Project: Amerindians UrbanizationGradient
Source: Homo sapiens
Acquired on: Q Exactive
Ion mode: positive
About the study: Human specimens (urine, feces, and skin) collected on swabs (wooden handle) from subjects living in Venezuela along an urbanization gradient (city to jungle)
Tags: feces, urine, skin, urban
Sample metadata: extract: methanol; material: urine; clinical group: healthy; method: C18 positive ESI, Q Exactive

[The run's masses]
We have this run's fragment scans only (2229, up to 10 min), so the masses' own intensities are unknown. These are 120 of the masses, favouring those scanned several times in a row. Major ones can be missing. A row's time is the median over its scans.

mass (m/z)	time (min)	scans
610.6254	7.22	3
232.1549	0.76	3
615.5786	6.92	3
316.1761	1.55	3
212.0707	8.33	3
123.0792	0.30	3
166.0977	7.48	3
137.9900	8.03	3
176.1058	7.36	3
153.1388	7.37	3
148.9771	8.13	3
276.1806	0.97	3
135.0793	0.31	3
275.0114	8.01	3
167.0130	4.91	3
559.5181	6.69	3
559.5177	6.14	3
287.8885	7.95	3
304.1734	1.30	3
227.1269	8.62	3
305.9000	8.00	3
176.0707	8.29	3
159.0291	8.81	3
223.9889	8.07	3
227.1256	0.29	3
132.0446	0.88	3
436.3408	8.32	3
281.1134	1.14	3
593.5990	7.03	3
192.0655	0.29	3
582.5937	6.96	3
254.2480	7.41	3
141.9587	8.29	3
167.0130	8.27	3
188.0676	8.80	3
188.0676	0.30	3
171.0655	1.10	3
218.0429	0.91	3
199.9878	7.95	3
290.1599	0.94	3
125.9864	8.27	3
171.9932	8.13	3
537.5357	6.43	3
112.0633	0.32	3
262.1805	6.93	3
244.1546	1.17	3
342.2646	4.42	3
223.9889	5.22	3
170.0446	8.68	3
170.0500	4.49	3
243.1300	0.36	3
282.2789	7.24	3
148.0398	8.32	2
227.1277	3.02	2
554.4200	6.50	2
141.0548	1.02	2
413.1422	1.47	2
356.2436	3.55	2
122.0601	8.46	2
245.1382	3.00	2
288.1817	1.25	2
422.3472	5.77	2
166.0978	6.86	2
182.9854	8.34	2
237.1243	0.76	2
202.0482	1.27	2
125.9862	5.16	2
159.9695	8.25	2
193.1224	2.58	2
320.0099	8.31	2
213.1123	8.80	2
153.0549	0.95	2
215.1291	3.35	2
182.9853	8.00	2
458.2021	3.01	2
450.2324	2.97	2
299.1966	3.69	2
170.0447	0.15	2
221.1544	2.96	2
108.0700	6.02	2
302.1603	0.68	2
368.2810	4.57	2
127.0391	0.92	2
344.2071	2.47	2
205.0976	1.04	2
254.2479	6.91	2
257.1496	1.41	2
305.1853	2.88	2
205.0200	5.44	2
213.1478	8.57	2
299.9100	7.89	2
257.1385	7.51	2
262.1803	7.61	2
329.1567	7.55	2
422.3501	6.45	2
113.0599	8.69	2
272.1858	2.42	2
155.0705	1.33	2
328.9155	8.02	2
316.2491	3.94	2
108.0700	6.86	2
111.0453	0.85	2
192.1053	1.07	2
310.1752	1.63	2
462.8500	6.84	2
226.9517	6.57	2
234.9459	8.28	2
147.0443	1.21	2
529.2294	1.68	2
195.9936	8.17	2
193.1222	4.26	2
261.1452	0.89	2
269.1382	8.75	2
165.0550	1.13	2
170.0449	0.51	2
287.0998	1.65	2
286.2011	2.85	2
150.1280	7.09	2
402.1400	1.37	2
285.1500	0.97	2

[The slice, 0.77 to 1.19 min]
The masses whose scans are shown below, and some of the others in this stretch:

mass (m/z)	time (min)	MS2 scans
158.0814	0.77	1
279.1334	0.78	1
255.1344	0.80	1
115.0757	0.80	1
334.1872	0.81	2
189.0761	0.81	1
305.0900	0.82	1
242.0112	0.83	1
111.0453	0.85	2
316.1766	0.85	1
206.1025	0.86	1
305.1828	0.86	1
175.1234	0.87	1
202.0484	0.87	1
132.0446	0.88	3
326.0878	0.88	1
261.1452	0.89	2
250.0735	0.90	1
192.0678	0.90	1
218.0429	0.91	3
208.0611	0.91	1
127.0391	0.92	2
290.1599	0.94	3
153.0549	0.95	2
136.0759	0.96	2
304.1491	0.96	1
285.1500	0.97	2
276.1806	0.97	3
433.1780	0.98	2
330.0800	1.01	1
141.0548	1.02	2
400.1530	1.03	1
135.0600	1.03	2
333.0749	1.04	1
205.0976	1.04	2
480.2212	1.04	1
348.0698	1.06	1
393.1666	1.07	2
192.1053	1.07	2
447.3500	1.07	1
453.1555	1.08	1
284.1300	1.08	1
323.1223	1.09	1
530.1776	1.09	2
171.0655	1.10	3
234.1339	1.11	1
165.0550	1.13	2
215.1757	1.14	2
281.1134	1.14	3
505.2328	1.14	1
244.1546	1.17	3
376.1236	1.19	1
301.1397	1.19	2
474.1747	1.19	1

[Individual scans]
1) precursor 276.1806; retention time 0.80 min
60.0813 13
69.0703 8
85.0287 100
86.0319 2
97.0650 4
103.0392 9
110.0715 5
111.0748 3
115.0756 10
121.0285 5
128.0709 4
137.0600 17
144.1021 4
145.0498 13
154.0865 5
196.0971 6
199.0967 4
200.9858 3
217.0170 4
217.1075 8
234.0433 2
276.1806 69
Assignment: acylcarnitine; CAR 6:0;O; C13H25NO5; [M+H]+.
Peak formulas, by exact mass: m/z 276.1806 C13H26NO5+ (precursor); m/z 217.1075 C10H17O5+; m/z 196.0971 C10H14NO3+; m/z 145.0498 C6H9O4+; m/z 144.1021 C7H14NO2+; m/z 137.0600 C8H9O2+; m/z 121.0285 C7H5O2+; m/z 115.0756 C6H11O2+; m/z 103.0392 C4H7O3+; m/z 85.0287 C4H5O2+; m/z 69.0703 C5H9+; m/z 60.0813 C3H10N+

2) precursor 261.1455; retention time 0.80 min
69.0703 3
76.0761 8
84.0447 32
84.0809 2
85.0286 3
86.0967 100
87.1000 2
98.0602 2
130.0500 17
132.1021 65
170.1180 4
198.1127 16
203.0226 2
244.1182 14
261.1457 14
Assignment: [M+H]+ of gamma-Glutamylleucine (C11H20N2O5); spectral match. CC(C)CC(N=C(O)CCC(N)C(=O)O)C(=O)O No standard was run, so an isomer is possible.
Peak formulas, by exact mass: m/z 261.1457 C11H21N2O5+ (precursor); m/z 244.1182 C11H18NO5+; m/z 198.1127 C10H16NO3+; m/z 170.1180 C9H16NO2+; m/z 132.1021 C6H14NO2+; m/z 130.0500 C5H8NO3+; m/z 86.0967 C5H12N+; m/z 84.0447 C4H6NO+

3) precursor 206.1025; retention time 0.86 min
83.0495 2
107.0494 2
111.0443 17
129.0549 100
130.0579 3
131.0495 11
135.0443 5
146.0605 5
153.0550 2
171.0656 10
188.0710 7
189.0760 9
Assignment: Ion formula C8H16NO5+; adduct and structure open. Confidence 1.00.
Peak formulas, by exact mass: m/z 189.0760 C8H13O5+; m/z 171.0656 C8H11O4+; m/z 135.0443 C8H7O2+; m/z 129.0549 C6H9O3+; m/z 111.0443 C6H7O2+

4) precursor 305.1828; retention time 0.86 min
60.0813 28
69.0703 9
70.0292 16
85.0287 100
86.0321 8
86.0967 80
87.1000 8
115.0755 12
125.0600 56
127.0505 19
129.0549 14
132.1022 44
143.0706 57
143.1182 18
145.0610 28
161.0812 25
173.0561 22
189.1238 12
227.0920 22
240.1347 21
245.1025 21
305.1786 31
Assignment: Formula candidates: C12H25N4O5+ 0.11. Low-mass fragments fit 145.0610 C5H9N2O3+, 86.0967 C5H12N+, 85.0287 C4H5O2+, 70.0292 C3H4NO+, 69.0703 C5H9+, 60.0813 C3H10N+. Commonly read as 86.0967 (leucine or isoleucine immonium), 85.0287 (the acylcarnitine marker), though other structures fit.

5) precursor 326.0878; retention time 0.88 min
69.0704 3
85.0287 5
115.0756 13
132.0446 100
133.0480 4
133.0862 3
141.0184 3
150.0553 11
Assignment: Ion C14H16NO8+, likely [M+H]+ of C14H15NO8; structure open. Confidence 0.93.
Peak formulas, by exact mass: m/z 150.0553 C8H8NO2+; m/z 132.0446 C8H6NO+; m/z 115.0756 C6H11O2+; m/z 85.0287 C4H5O2+
Structure candidates for C14H15NO8 [M+H]+, most likely first: O=C1Nc2ccccc2C1OC1OC(C(=O)O)C(O)C(O)C1O (in silico): 8%; Dihyroxy-1H-indole glucuronide I, O=C(O)C1OC(Oc2cc3[nH]ccc3cc2O)C(O)C(O)C1O: 3%; other: 89%

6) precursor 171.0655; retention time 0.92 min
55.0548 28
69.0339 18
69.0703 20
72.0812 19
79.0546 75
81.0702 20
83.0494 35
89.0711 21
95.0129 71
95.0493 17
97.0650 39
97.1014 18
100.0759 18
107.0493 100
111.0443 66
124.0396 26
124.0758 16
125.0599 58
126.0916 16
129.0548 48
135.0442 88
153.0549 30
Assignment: Ion formula C8H11O4+; adduct and structure open. Confidence 1.00.
Peak formulas, by exact mass: m/z 153.0549 C8H9O3+; m/z 135.0442 C8H7O2+; m/z 129.0548 C6H9O3+; m/z 125.0599 C7H9O2+; m/z 111.0443 C6H7O2+; m/z 107.0493 C7H7O+; m/z 97.0650 C6H9O+; m/z 95.0493 C6H7O+; m/z 95.0129 C5H3O2+; m/z 83.0494 C5H7O+; m/z 81.0702 C6H9+; m/z 79.0546 C6H7+; m/z 69.0703 C5H9+; m/z 69.0339 C4H5O+; m/z 55.0548 C4H7+

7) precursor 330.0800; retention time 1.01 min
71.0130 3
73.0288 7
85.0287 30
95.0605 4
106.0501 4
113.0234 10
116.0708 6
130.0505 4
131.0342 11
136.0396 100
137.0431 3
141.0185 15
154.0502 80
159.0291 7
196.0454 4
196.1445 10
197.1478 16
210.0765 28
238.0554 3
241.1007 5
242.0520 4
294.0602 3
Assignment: Ion C13H16NO9+, likely [M+H]+ of C13H15NO9; structure open. Confidence 0.94.
Peak formulas, by exact mass: m/z 242.0520 C6H12NO9+; m/z 210.0765 C10H12NO4+; m/z 159.0291 C6H7O5+; m/z 154.0502 C7H8NO3+; m/z 141.0185 C6H5O4+; m/z 136.0396 C7H6NO2+; m/z 131.0342 C5H7O4+; m/z 130.0505 C5H8NO3+; m/z 116.0708 C5H10NO2+; m/z 113.0234 C5H5O3+; m/z 106.0501 C3H8NO3+; m/z 85.0287 C4H5O2+; m/z 73.0288 C3H5O2+

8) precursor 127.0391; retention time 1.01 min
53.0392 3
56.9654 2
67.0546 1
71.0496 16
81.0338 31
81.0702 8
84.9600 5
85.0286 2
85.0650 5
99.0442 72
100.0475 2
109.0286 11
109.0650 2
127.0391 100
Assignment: Ion formula C6H7O3+; adduct and structure open. May be an in-source fragment. Confidence 1.00.
Peak formulas, by exact mass: m/z 127.0391 C6H7O3+ (precursor); m/z 109.0286 C6H5O2+; m/z 99.0442 C5H7O2+; m/z 81.0338 C5H5O+; m/z 71.0496 C4H7O+; m/z 53.0392 C4H5+

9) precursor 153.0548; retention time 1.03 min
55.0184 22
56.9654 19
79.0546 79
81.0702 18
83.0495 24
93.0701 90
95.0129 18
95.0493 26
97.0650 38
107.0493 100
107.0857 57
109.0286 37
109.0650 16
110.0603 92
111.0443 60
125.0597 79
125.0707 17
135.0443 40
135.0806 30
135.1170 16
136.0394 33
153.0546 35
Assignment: Ion formula C8H9O3+; adduct and structure open. Confidence 1.00.
Peak formulas, by exact mass: m/z 153.0546 C8H9O3+ (precursor); m/z 135.0443 C8H7O2+; m/z 125.0597 C7H9O2+; m/z 111.0443 C6H7O2+; m/z 109.0650 C7H9O+; m/z 109.0286 C6H5O2+; m/z 107.0493 C7H7O+; m/z 97.0650 C6H9O+; m/z 95.0493 C6H7O+; m/z 95.0129 C5H3O2+; m/z 83.0495 C5H7O+; m/z 81.0702 C6H9+; m/z 79.0546 C6H7+; m/z 55.0184 C3H3O+

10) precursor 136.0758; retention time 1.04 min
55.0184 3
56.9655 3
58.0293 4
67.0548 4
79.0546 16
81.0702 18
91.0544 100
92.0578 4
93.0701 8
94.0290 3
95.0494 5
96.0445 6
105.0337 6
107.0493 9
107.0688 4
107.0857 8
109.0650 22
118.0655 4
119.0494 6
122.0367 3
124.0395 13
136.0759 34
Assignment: Ion formula C8H10NO+; adduct and structure open. Confidence 1.00.
Peak formulas, by exact mass: m/z 136.0759 C8H10NO+ (precursor); m/z 119.0494 C8H7O+; m/z 109.0650 C7H9O+; m/z 107.0493 C7H7O+; m/z 105.0337 C7H5O+; m/z 96.0445 C5H6NO+; m/z 95.0494 C6H7O+; m/z 93.0701 C7H9+; m/z 91.0544 C7H7+; m/z 81.0702 C6H9+; m/z 79.0546 C6H7+; m/z 67.0548 C5H7+; m/z 58.0293 C2H4NO+

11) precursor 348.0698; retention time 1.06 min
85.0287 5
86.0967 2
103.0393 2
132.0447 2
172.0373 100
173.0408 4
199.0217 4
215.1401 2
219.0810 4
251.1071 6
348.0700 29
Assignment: Ion C14H15NNaO8+, likely [M+Na]+ of C14H15NO8; structure open. Confidence 0.82.
Peak formulas, by exact mass: m/z 348.0700 C14H15NNaO8+ (precursor); m/z 172.0373 C8H7NNaO2+; m/z 85.0287 C4H5O2+
Structure candidates for C14H15NO8 [M+Na]+, most likely first: Dihyroxy-1H-indole glucuronide I, O=C(O)C1OC(Oc2cc3[nH]ccc3cc2O)C(O)C(O)C1O: 8%; O=C1Nc2ccccc2C1OC1OC(C(=O)O)C(O)C(O)C1O (in silico): 5%; other: 87%

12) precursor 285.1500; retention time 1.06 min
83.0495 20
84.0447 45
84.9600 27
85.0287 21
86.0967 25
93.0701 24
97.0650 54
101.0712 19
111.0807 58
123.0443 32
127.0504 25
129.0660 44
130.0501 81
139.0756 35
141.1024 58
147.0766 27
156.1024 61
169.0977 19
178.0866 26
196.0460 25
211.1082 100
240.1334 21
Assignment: Low-mass fragments fit 93.0701 C7H9+, 86.0967 C5H12N+, 85.0287 C4H5O2+, 84.0447 C4H6NO+, 83.0495 C5H7O+. Commonly read as 86.0967 (leucine or isoleucine immonium), 84.0447 (glutamate or glutamine fragment), though other structures fit.

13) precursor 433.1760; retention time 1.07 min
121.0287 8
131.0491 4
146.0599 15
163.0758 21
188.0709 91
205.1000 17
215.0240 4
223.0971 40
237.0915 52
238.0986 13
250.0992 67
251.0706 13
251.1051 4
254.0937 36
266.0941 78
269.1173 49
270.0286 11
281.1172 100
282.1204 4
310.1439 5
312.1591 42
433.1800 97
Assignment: Formula candidates: C25H25N2O5+ 0.39.

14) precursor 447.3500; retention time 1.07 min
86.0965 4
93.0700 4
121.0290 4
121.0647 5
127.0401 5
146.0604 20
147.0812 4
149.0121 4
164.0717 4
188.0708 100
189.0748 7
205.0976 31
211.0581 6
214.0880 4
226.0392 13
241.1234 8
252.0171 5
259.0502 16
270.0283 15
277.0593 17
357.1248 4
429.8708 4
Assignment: Tentative composition C28H47O4+. A better scan would help confirm this. Much of the strong signal is not assigned to this ion.

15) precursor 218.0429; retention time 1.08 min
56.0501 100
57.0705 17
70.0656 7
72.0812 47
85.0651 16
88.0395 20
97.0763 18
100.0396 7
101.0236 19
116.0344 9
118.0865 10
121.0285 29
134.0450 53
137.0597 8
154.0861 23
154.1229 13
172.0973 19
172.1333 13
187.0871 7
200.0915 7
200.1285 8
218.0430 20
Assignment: Tentative composition C9H9NNaO4+. Another ion of the same compound would help confirm this.

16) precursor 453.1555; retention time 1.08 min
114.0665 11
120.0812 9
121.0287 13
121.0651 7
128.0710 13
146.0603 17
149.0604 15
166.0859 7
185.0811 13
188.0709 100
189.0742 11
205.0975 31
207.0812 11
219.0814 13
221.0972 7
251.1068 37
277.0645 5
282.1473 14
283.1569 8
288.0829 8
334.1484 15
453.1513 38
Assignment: Formula candidates: C26H21N4O4+ 0.41. Low-mass fragments fit 120.0812 C8H10N+.

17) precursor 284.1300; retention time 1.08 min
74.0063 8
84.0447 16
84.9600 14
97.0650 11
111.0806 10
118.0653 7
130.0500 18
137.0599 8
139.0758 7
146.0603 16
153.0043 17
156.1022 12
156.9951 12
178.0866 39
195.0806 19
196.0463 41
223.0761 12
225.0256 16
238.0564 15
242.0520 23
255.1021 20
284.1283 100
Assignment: Tentative composition C17H18NO3+. A better scan would help confirm this. Confidence 0.53.
Peak formulas, by exact mass: m/z 284.1283 C17H18NO3+ (precursor); m/z 255.1021 C16H15O3+; m/z 223.0761 C15H11O2+; m/z 195.0806 C14H11O+; m/z 178.0866 C10H12NO2+; m/z 146.0603 C9H8NO+; m/z 139.0758 C8H11O2+; m/z 137.0599 C8H9O2+; m/z 130.0500 C5H8NO3+; m/z 118.0653 C8H8N+; m/z 111.0806 C7H11O+; m/z 97.0650 C6H9O+; m/z 84.0447 C4H6NO+

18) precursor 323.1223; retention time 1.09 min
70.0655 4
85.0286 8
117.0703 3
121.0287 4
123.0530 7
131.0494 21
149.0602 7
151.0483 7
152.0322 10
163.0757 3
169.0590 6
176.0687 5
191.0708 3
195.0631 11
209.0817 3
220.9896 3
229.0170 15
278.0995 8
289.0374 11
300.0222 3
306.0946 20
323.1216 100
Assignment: Ion C13H20N2NaO6+, likely [M+Na]+ of C13H20N2O6; structure open. A better scan would help confirm this. Confidence 0.87.
Peak formulas, by exact mass: m/z 323.1216 C13H20N2NaO6+ (precursor); m/z 306.0946 C13H17NNaO6+; m/z 278.0995 C12H17NNaO5+; m/z 209.0817 C11H13O4+; m/z 195.0631 C8H12NaO4+; m/z 191.0708 C11H11O3+; m/z 176.0687 C8H11NNaO2+; m/z 169.0590 C5H10N2NaO3+; m/z 163.0757 C10H11O2+; m/z 152.0322 C5H7NNaO3+; m/z 151.0483 C5H8N2NaO2+; m/z 149.0602 C9H9O2+; m/z 131.0494 C9H7O+; m/z 123.0530 C4H8N2NaO+; m/z 121.0287 C7H5O2+; m/z 117.0703 C9H9+; m/z 85.0286 C4H5O2+; m/z 70.0655 C4H8N+

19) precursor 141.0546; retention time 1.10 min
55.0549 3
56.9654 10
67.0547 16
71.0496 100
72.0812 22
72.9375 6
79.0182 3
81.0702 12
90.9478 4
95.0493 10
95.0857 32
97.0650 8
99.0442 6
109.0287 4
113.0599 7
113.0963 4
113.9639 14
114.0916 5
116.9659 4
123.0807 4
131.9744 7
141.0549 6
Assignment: Ion C7H9O3+, likely [M+H]+ of C7H8O3; structure open. Confidence 0.75.
Peak formulas, by exact mass: m/z 141.0549 C7H9O3+ (precursor); m/z 113.0599 C6H9O2+; m/z 109.0287 C6H5O2+; m/z 99.0442 C5H7O2+; m/z 97.0650 C6H9O+; m/z 95.0493 C6H7O+; m/z 71.0496 C4H7O+; m/z 67.0547 C5H7+

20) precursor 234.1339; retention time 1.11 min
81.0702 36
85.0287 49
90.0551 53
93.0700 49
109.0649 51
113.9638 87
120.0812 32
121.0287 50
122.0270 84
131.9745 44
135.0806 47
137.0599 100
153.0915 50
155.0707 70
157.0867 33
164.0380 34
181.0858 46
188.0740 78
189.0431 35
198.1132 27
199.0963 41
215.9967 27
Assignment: Ion formula C10H20NO5+; adduct and structure open. A better scan would help confirm this. Confidence 0.92.
Peak formulas, by exact mass: m/z 199.0963 C10H15O4+; m/z 198.1132 C10H16NO3+; m/z 181.0858 C10H13O3+; m/z 157.0867 C8H13O3+; m/z 155.0707 C8H11O3+; m/z 153.0915 C9H13O2+; m/z 137.0599 C8H9O2+; m/z 135.0806 C9H11O+; m/z 121.0287 C7H5O2+; m/z 109.0649 C7H9O+; m/z 93.0700 C7H9+; m/z 85.0287 C4H5O2+; m/z 81.0702 C6H9+

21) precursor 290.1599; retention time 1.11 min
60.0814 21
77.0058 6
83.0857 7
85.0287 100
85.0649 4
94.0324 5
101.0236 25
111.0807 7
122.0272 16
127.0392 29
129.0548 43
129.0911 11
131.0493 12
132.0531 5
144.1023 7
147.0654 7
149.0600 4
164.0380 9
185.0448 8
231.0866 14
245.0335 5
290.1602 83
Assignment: acylcarnitine; CAR 6:1;O2; C13H23NO6; [M+H]+. Only the carbons, unsaturation and extra oxygens of the chain are known.
Peak formulas, by exact mass: m/z 290.1602 C13H24NO6+ (precursor); m/z 231.0866 C10H15O6+; m/z 147.0654 C6H11O4+; m/z 144.1023 C7H14NO2+; m/z 131.0493 C9H7O+; m/z 129.0911 C7H13O2+; m/z 129.0548 C6H9O3+; m/z 127.0392 C6H7O3+; m/z 111.0807 C7H11O+; m/z 101.0236 C4H5O3+; m/z 85.0649 C5H9O+; m/z 85.0287 C4H5O2+; m/z 83.0857 C6H11+; m/z 60.0814 C3H10N+

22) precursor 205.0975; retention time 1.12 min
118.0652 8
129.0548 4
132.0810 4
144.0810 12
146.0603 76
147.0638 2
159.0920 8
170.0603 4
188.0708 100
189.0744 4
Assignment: C11H12N2O2, seen as [M+H]+. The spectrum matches Tryptophan, NC(Cc1c[nH]c2ccccc12)C(=O)O (MSI level 2). Ambiguous: O=C(O)CNCc1c[nH]c2ccccc12 fits too.
Peak formulas, by exact mass: m/z 188.0708 C11H10NO2+; m/z 170.0603 C11H8NO+; m/z 159.0920 C10H11N2+; m/z 146.0603 C9H8NO+; m/z 144.0810 C10H10N+; m/z 132.0810 C9H10N+; m/z 118.0652 C8H8N+

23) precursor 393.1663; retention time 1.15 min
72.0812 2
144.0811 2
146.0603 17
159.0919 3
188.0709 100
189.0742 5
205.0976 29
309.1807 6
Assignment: Formula candidates: C19H25N2O7+ 0.53. Top candidate: [M+H]+ of C19H24N2O7. If C19H25N2O7+: assigned product ions: 309.1807 C16H25N2O4+, 205.0976 C11H13N2O2+, 188.0709 C11H10NO2+, 146.0603 C9H8NO+.

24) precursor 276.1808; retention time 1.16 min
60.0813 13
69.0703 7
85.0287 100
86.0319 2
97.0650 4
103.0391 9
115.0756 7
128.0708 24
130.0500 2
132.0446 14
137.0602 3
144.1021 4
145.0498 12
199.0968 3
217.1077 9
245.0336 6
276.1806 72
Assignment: Fragments are those of a acylcarnitine. Mass fits CAR 6:0;O, C13H25NO5, as [M+H]+.
Peak formulas, by exact mass: m/z 276.1806 C13H26NO5+ (precursor); m/z 217.1077 C10H17O5+; m/z 145.0498 C6H9O4+; m/z 132.0446 C8H6NO+; m/z 128.0708 C6H10NO2+; m/z 115.0756 C6H11O2+; m/z 103.0391 C4H7O3+; m/z 85.0287 C4H5O2+; m/z 69.0703 C5H9+; m/z 60.0813 C3H10N+

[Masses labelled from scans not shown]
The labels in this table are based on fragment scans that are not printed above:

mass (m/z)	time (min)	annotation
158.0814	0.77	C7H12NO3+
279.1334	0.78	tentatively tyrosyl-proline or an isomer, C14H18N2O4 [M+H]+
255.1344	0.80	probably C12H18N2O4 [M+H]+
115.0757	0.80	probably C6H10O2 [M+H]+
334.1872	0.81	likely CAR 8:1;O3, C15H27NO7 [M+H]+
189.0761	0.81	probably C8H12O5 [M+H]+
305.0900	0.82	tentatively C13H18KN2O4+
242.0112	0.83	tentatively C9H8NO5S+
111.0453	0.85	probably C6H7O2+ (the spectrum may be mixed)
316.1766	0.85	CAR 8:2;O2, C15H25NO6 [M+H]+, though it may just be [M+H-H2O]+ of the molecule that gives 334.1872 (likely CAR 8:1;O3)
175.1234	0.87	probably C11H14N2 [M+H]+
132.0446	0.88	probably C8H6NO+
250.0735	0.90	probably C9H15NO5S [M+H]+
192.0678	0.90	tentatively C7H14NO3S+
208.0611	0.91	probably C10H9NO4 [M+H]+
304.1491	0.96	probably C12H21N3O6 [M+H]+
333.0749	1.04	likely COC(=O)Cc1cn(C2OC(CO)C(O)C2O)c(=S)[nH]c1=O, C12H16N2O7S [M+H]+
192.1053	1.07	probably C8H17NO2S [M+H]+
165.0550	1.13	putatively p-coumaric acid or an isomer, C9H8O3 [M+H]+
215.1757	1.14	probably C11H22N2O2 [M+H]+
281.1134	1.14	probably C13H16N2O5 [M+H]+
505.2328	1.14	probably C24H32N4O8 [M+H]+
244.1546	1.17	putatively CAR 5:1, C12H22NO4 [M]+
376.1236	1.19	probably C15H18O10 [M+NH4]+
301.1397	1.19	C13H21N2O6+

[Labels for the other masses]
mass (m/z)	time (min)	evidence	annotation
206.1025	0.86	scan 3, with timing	probably [M+NH4]+ of the molecule that gives 189.0761 (C8H12O5)
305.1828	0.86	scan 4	unlabelled
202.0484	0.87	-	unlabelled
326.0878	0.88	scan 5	probably C14H15NO8 [M+H]+
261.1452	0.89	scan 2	putatively gamma-Glutamylleucine or an isomer, C11H20N2O5 [M+H]+
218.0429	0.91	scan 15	tentatively C9H9NNaO4+
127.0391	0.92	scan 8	C6H7O3+
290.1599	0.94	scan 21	CAR 6:1;O2, C13H23NO6 [M+H]+
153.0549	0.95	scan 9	C8H9O3+
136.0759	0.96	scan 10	C8H10NO+
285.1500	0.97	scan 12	unlabelled
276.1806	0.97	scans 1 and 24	CAR 6:0;O, C13H25NO5 [M+H]+
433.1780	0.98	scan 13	unlabelled
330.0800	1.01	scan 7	probably C13H15NO9 [M+H]+
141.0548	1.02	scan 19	probably C7H8O3 [M+H]+
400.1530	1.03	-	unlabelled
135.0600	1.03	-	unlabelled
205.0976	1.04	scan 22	putatively Tryptophan or an isomer, C11H12N2O2 [M+H]+
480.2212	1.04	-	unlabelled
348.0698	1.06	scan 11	probably C14H15NO8 [M+Na]+
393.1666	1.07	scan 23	unlabelled
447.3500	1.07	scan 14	tentatively C28H47O4+ (the spectrum may be mixed)
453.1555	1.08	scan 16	unlabelled
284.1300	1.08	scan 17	tentatively C17H18NO3+
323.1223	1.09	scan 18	probably C13H20N2O6 [M+Na]+
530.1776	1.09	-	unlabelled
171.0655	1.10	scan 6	C8H11O4+
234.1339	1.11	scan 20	probably C10H20NO5+
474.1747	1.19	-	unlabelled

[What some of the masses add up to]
- At 0.81 min, 2 masses probably come from one molecule, C8H12O5: 189.0761 [M+H]+ and 206.1025 [M+NH4]+.